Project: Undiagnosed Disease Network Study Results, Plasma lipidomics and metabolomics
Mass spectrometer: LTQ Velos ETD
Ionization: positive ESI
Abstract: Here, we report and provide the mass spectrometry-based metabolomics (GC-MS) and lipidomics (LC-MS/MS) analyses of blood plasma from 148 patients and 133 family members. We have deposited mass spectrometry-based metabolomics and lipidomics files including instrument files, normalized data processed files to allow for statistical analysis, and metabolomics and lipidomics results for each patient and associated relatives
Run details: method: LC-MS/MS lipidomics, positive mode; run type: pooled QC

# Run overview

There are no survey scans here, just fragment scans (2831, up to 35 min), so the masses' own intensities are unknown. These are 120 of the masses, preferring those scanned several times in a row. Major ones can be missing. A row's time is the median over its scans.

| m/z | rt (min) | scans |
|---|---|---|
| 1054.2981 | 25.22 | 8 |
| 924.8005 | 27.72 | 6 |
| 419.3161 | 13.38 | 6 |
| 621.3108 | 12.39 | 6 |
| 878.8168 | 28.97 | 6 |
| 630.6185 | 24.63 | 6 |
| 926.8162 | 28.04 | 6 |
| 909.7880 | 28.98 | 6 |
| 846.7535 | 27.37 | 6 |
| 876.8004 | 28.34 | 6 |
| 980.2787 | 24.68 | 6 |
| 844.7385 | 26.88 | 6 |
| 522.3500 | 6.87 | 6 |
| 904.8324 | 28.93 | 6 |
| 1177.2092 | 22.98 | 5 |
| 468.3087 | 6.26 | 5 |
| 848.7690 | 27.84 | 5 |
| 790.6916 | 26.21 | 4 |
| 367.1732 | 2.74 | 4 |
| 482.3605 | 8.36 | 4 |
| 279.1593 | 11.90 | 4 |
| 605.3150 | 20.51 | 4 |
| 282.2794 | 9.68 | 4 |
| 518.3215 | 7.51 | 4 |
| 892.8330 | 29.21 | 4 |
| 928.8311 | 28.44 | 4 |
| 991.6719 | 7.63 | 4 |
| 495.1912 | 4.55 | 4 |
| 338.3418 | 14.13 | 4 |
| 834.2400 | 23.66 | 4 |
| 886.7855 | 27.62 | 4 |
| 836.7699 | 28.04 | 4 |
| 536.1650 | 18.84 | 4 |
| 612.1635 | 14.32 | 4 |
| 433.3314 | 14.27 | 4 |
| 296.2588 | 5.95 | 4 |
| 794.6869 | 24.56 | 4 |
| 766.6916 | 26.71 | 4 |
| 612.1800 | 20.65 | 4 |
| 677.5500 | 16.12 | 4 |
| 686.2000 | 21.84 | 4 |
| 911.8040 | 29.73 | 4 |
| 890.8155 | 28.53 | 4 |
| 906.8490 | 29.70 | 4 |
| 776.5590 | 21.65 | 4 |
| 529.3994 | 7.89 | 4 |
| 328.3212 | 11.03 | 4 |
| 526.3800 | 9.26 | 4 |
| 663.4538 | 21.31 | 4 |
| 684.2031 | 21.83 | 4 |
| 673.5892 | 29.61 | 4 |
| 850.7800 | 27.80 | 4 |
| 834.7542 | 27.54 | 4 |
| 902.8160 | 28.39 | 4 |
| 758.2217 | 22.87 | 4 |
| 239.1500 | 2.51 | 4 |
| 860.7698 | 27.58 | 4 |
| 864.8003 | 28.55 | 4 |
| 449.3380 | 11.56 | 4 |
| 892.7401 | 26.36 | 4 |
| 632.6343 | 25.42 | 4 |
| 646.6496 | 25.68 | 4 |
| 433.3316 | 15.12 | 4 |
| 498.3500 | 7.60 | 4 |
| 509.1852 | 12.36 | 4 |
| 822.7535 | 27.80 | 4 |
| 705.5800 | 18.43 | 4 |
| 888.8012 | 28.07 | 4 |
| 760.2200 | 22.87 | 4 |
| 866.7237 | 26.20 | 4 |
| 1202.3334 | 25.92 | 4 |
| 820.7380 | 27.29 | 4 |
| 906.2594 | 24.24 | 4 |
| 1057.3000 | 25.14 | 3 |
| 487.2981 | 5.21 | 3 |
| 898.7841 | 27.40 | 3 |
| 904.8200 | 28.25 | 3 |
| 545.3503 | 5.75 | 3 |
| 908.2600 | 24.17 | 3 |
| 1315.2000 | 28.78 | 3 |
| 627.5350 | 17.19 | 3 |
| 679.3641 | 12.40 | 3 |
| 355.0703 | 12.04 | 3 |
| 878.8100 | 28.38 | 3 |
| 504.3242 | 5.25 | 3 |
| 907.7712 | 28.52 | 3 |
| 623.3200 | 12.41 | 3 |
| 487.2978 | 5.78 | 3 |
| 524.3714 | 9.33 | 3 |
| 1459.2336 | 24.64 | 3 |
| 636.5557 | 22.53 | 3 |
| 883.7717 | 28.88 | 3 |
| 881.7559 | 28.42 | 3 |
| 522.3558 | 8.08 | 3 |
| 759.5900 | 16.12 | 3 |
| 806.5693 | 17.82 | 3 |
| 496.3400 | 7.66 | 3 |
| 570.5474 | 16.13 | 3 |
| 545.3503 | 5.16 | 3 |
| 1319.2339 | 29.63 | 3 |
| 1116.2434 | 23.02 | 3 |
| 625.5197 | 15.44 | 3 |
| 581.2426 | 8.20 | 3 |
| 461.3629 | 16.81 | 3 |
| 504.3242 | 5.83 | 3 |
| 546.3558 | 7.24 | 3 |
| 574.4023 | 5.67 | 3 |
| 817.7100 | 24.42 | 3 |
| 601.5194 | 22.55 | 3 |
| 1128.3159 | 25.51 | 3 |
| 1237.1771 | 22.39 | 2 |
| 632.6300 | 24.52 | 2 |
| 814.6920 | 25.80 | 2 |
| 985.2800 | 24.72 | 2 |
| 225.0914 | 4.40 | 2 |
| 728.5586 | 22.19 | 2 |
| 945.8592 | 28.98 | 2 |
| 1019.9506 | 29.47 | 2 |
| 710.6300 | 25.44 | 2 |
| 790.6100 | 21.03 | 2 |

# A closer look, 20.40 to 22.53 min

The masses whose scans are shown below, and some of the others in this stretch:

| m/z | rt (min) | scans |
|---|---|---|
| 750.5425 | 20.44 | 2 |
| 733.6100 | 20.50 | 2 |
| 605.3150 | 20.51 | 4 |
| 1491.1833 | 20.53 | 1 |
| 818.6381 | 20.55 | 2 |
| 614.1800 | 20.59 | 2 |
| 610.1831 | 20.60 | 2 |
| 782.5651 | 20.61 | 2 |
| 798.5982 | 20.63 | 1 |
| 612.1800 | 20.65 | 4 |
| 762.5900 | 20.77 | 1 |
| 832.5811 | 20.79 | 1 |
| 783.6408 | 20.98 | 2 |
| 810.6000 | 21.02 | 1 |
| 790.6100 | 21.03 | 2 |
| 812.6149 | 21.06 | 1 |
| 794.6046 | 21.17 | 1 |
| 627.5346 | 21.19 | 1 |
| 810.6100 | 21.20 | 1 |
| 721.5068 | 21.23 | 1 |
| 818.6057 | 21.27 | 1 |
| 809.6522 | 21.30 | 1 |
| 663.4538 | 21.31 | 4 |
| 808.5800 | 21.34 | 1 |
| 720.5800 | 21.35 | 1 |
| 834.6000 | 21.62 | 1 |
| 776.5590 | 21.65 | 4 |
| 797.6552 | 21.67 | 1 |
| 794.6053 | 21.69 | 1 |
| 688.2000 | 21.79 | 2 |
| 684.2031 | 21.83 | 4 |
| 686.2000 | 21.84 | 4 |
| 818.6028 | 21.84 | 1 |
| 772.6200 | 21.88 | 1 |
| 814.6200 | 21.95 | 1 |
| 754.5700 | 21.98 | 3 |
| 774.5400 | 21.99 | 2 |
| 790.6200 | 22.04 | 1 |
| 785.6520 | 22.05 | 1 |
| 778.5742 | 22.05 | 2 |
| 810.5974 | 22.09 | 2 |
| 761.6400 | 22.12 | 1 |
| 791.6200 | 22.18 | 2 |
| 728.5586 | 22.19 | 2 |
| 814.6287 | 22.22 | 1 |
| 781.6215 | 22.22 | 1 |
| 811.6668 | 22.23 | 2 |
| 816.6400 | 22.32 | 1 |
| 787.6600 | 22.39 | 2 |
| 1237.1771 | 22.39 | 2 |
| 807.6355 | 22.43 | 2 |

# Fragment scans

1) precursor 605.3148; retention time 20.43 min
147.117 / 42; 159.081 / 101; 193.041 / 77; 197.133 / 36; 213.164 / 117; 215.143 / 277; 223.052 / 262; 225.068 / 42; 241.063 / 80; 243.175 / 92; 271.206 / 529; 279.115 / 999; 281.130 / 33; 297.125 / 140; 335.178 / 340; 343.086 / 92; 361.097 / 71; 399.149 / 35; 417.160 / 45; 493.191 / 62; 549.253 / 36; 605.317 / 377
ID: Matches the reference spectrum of Bis (2,4-di-tert-butylphenyl) pentaerythritol diphosphite. Formula C33H50O6P2, ion [M+H]+, structure CC(C)(C)c1ccc(OP2OCC3(CO2)COP(Oc2ccc(C(C)(C)C)cc2C(C)(C)C)OC3)c(C(C)(C)C)c1.
Fragment ions:
  159.081 C11H11O+
  213.164 C16H21+
  215.143 C15H19O+
  223.052 C11H12O3P+
  243.175 C17H23O+
  271.206 C19H27O+
  279.115 C15H20O3P+
  335.178 C19H28O3P+
  605.317 precursor

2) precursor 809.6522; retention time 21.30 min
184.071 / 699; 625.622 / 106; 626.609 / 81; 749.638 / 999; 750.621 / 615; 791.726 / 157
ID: Tentative composition C47H90N2O6P+.

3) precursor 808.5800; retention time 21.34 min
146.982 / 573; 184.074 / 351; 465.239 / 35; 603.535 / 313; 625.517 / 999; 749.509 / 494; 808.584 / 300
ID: Tentative composition C44H84NNaO8P+. Class: Glycerophospholipids.
Fragment ions:
  146.982 C2H5NaO4P+
  749.509 C41H75NaO8P+
  808.584 precursor

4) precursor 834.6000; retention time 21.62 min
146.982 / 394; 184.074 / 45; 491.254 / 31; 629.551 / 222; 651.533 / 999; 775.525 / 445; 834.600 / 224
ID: Tentative composition C46H86NNaO8P+. Class: Glycerophospholipids.
Fragment ions:
  146.982 C2H5NaO4P+
  775.525 C43H77NaO8P+
  834.600 precursor

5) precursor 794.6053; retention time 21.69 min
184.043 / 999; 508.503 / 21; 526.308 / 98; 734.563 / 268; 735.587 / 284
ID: Tentative composition C46H85NO7P+.
Fragment ions:
  734.563 C44H79O6P+•

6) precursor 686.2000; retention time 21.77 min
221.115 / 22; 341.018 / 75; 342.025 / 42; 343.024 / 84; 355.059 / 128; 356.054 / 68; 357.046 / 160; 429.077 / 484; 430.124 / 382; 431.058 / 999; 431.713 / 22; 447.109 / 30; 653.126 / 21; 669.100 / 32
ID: Reads as siloxane background ion. This scan alone may not settle the call.

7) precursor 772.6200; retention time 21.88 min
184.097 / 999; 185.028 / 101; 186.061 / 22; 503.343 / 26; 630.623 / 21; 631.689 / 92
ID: Tentative composition C44H87NO7P+.
Fragment ions:
  184.097 C9H14NO3+

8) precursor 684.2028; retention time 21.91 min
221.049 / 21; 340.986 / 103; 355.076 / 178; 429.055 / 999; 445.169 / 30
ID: Reads as siloxane background ion. This scan alone may not settle the call.

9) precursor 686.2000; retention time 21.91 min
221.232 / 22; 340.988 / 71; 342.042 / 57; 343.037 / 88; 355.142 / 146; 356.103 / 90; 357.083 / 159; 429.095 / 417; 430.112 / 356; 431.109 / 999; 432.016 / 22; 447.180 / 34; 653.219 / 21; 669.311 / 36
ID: Reads as siloxane background ion. This scan alone may not settle the call.

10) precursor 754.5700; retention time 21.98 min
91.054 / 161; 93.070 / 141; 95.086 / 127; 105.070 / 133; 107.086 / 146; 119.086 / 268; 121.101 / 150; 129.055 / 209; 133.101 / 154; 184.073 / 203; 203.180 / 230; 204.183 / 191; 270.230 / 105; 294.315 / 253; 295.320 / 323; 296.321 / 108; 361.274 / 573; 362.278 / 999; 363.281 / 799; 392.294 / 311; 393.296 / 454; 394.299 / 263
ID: Tentative composition C43H81NO7P+. This scan alone may not settle the call.
Fragment ions:
  91.054 C7H7+
  93.070 C7H9+
  95.086 C7H11+
  105.070 C8H9+
  107.086 C8H11+
  119.086 C9H11+
  121.101 C9H13+
  129.055 C6H9O3+
  133.101 C10H13+
  184.073 C5H15NO4P+
  203.180 C15H23+
  294.315 C20H40N+
  361.274 C23H37O3+

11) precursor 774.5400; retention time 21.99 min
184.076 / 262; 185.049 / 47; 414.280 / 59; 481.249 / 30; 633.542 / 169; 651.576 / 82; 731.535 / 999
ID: Tentatively the lipid PE O-38:5 (C43H78NO7P, [M+Na]+). This scan alone may not settle the call.
Fragment ions:
  184.076 C12H10NO+
  414.280 C29H36NO+
  731.535 C42H77NaO6P+

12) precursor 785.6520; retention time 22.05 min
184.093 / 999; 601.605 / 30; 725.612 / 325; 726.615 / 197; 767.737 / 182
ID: Tentative composition C45H90N2O6P+. This scan alone may not settle the call. Some main peaks are unassigned, so the spectrum may be mixed.

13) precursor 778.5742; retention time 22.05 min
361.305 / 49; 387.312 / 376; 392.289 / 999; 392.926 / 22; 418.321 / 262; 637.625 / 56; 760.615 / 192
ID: Tentative composition C45H81NO7P+. This scan alone may not settle the call.

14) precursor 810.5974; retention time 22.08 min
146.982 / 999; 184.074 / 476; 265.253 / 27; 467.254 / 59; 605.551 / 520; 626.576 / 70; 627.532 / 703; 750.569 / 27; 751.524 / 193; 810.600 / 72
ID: The ion is C44H86NNaO8P+. This scan alone may not settle the call.
Fragment ions:
  146.982 C2H5NaO4P+
  467.254 C23H41NaO6P+
  627.532 C39H72NaO4+
  751.524 C41H77NaO8P+
  810.600 precursor

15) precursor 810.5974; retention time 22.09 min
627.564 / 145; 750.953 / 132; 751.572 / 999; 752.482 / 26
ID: The ion is C44H86NNaO8P+. This scan alone may not settle the call. Some main peaks are unassigned, so the spectrum may be mixed.

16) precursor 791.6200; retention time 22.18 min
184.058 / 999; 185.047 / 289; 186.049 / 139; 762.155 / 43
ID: Tentative composition C47H84NO8+.

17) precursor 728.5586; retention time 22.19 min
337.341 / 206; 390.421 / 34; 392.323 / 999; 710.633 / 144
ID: The ion is C41H79NO7P+. This scan alone may not settle the call.

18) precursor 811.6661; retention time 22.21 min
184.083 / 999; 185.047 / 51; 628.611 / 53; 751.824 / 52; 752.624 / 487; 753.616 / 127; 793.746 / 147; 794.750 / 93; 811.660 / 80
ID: Tentative composition C47H92N2O6P+. This scan alone may not settle the call.

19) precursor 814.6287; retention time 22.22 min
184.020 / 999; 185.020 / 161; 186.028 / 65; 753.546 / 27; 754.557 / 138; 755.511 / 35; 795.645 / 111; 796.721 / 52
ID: Tentative composition C46H89NO8P+. This scan alone may not settle the call.

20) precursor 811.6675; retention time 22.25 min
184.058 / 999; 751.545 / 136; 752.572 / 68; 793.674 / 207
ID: Tentative composition C47H92N2O6P+. This scan alone may not settle the call. Some main peaks are unassigned, so the spectrum may be mixed.

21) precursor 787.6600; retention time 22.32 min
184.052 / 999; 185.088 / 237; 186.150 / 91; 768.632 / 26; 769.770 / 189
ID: Tentatively the lipid SM 40:2;O2 (C45H89N2O6P, [M+H]+). What was isolated is the M+2 isotope of that ion.

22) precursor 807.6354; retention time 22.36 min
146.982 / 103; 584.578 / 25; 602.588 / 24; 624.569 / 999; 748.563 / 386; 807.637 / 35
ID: Tentatively the lipid SM 40:2;O2 (C45H89N2O6P, [M+Na]+).
Fragment ions:
  146.982 C2H5NaO4P+
  748.563 C42H80NNaO6P+
  807.637 precursor

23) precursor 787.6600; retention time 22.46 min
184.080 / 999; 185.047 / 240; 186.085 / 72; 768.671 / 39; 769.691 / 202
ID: Tentative composition C45H90N2O6P+. What was isolated is the M+2 isotope of that ion.

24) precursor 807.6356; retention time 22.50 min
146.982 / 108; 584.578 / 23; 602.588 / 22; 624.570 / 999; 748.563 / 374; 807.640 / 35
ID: Tentatively the lipid SM 40:2;O2 (C45H89N2O6P, [M+Na]+).
Fragment ions:
  146.982 C2H5NaO4P+
  748.563 C42H80NNaO6P+
  807.640 precursor

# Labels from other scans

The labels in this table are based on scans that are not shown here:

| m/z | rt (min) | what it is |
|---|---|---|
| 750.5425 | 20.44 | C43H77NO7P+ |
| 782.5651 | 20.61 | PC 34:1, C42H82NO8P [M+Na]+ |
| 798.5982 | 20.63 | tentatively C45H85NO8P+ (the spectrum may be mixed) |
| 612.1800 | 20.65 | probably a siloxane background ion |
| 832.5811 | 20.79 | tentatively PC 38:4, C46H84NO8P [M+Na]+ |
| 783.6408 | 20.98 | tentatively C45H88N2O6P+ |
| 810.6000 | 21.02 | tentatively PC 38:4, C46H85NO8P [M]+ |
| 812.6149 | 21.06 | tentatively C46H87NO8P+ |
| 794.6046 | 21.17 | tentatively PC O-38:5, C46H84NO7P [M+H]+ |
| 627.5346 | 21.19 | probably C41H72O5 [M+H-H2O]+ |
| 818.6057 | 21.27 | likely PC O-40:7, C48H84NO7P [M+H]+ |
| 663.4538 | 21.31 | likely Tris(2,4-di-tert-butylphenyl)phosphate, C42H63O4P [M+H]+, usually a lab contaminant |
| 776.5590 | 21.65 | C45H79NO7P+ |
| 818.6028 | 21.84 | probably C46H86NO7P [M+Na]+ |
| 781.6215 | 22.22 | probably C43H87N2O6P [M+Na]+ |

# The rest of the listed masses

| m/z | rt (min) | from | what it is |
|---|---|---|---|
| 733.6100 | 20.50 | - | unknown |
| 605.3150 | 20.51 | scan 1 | putatively Bis (2,4-di-tert-butylphenyl) pentaerythritol diphosphite, C33H50O6P2 [M+H]+, usually a lab contaminant |
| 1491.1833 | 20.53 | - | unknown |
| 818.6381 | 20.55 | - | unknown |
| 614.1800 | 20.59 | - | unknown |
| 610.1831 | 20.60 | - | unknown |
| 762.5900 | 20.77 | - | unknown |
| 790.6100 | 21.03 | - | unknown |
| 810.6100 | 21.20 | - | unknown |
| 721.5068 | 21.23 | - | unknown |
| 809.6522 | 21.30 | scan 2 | tentatively C47H90N2O6P+ |
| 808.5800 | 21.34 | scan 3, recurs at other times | tentatively C44H84NNaO8P+ (perhaps background, or a peak's tail) |
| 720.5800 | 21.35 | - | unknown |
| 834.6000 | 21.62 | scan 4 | tentatively C46H86NNaO8P+ |
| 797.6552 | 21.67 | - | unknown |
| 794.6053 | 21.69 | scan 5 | tentatively C46H85NO7P+ |
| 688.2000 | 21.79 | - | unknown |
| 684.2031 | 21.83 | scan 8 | probably a siloxane background ion |
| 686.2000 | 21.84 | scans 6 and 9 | probably a siloxane background ion |
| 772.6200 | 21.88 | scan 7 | tentatively C44H87NO7P+ |
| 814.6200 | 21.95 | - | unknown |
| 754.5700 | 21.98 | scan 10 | tentatively C43H81NO7P+ |
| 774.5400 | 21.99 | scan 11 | tentatively PE O-38:5, C43H78NO7P [M+Na]+ |
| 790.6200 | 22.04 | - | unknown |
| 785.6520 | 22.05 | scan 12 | tentatively C45H90N2O6P+ (the spectrum may be mixed) |
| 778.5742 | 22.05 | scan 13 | tentatively C45H81NO7P+ |
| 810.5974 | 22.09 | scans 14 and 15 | probably C44H86NNaO8P+ |
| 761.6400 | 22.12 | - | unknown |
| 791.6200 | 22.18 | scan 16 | perhaps an isotope peak of C47H84NO8+ |
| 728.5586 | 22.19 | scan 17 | probably C41H79NO7P+ |
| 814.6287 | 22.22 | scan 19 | tentatively C46H89NO8P+ |
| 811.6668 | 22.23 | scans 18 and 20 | tentatively C47H92N2O6P+ |
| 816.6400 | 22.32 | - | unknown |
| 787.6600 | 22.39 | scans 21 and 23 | perhaps an isotope peak of C45H90N2O6P+ |
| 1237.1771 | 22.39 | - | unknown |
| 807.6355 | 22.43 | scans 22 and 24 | tentatively SM 40:2;O2, C45H89N2O6P [M+Na]+ |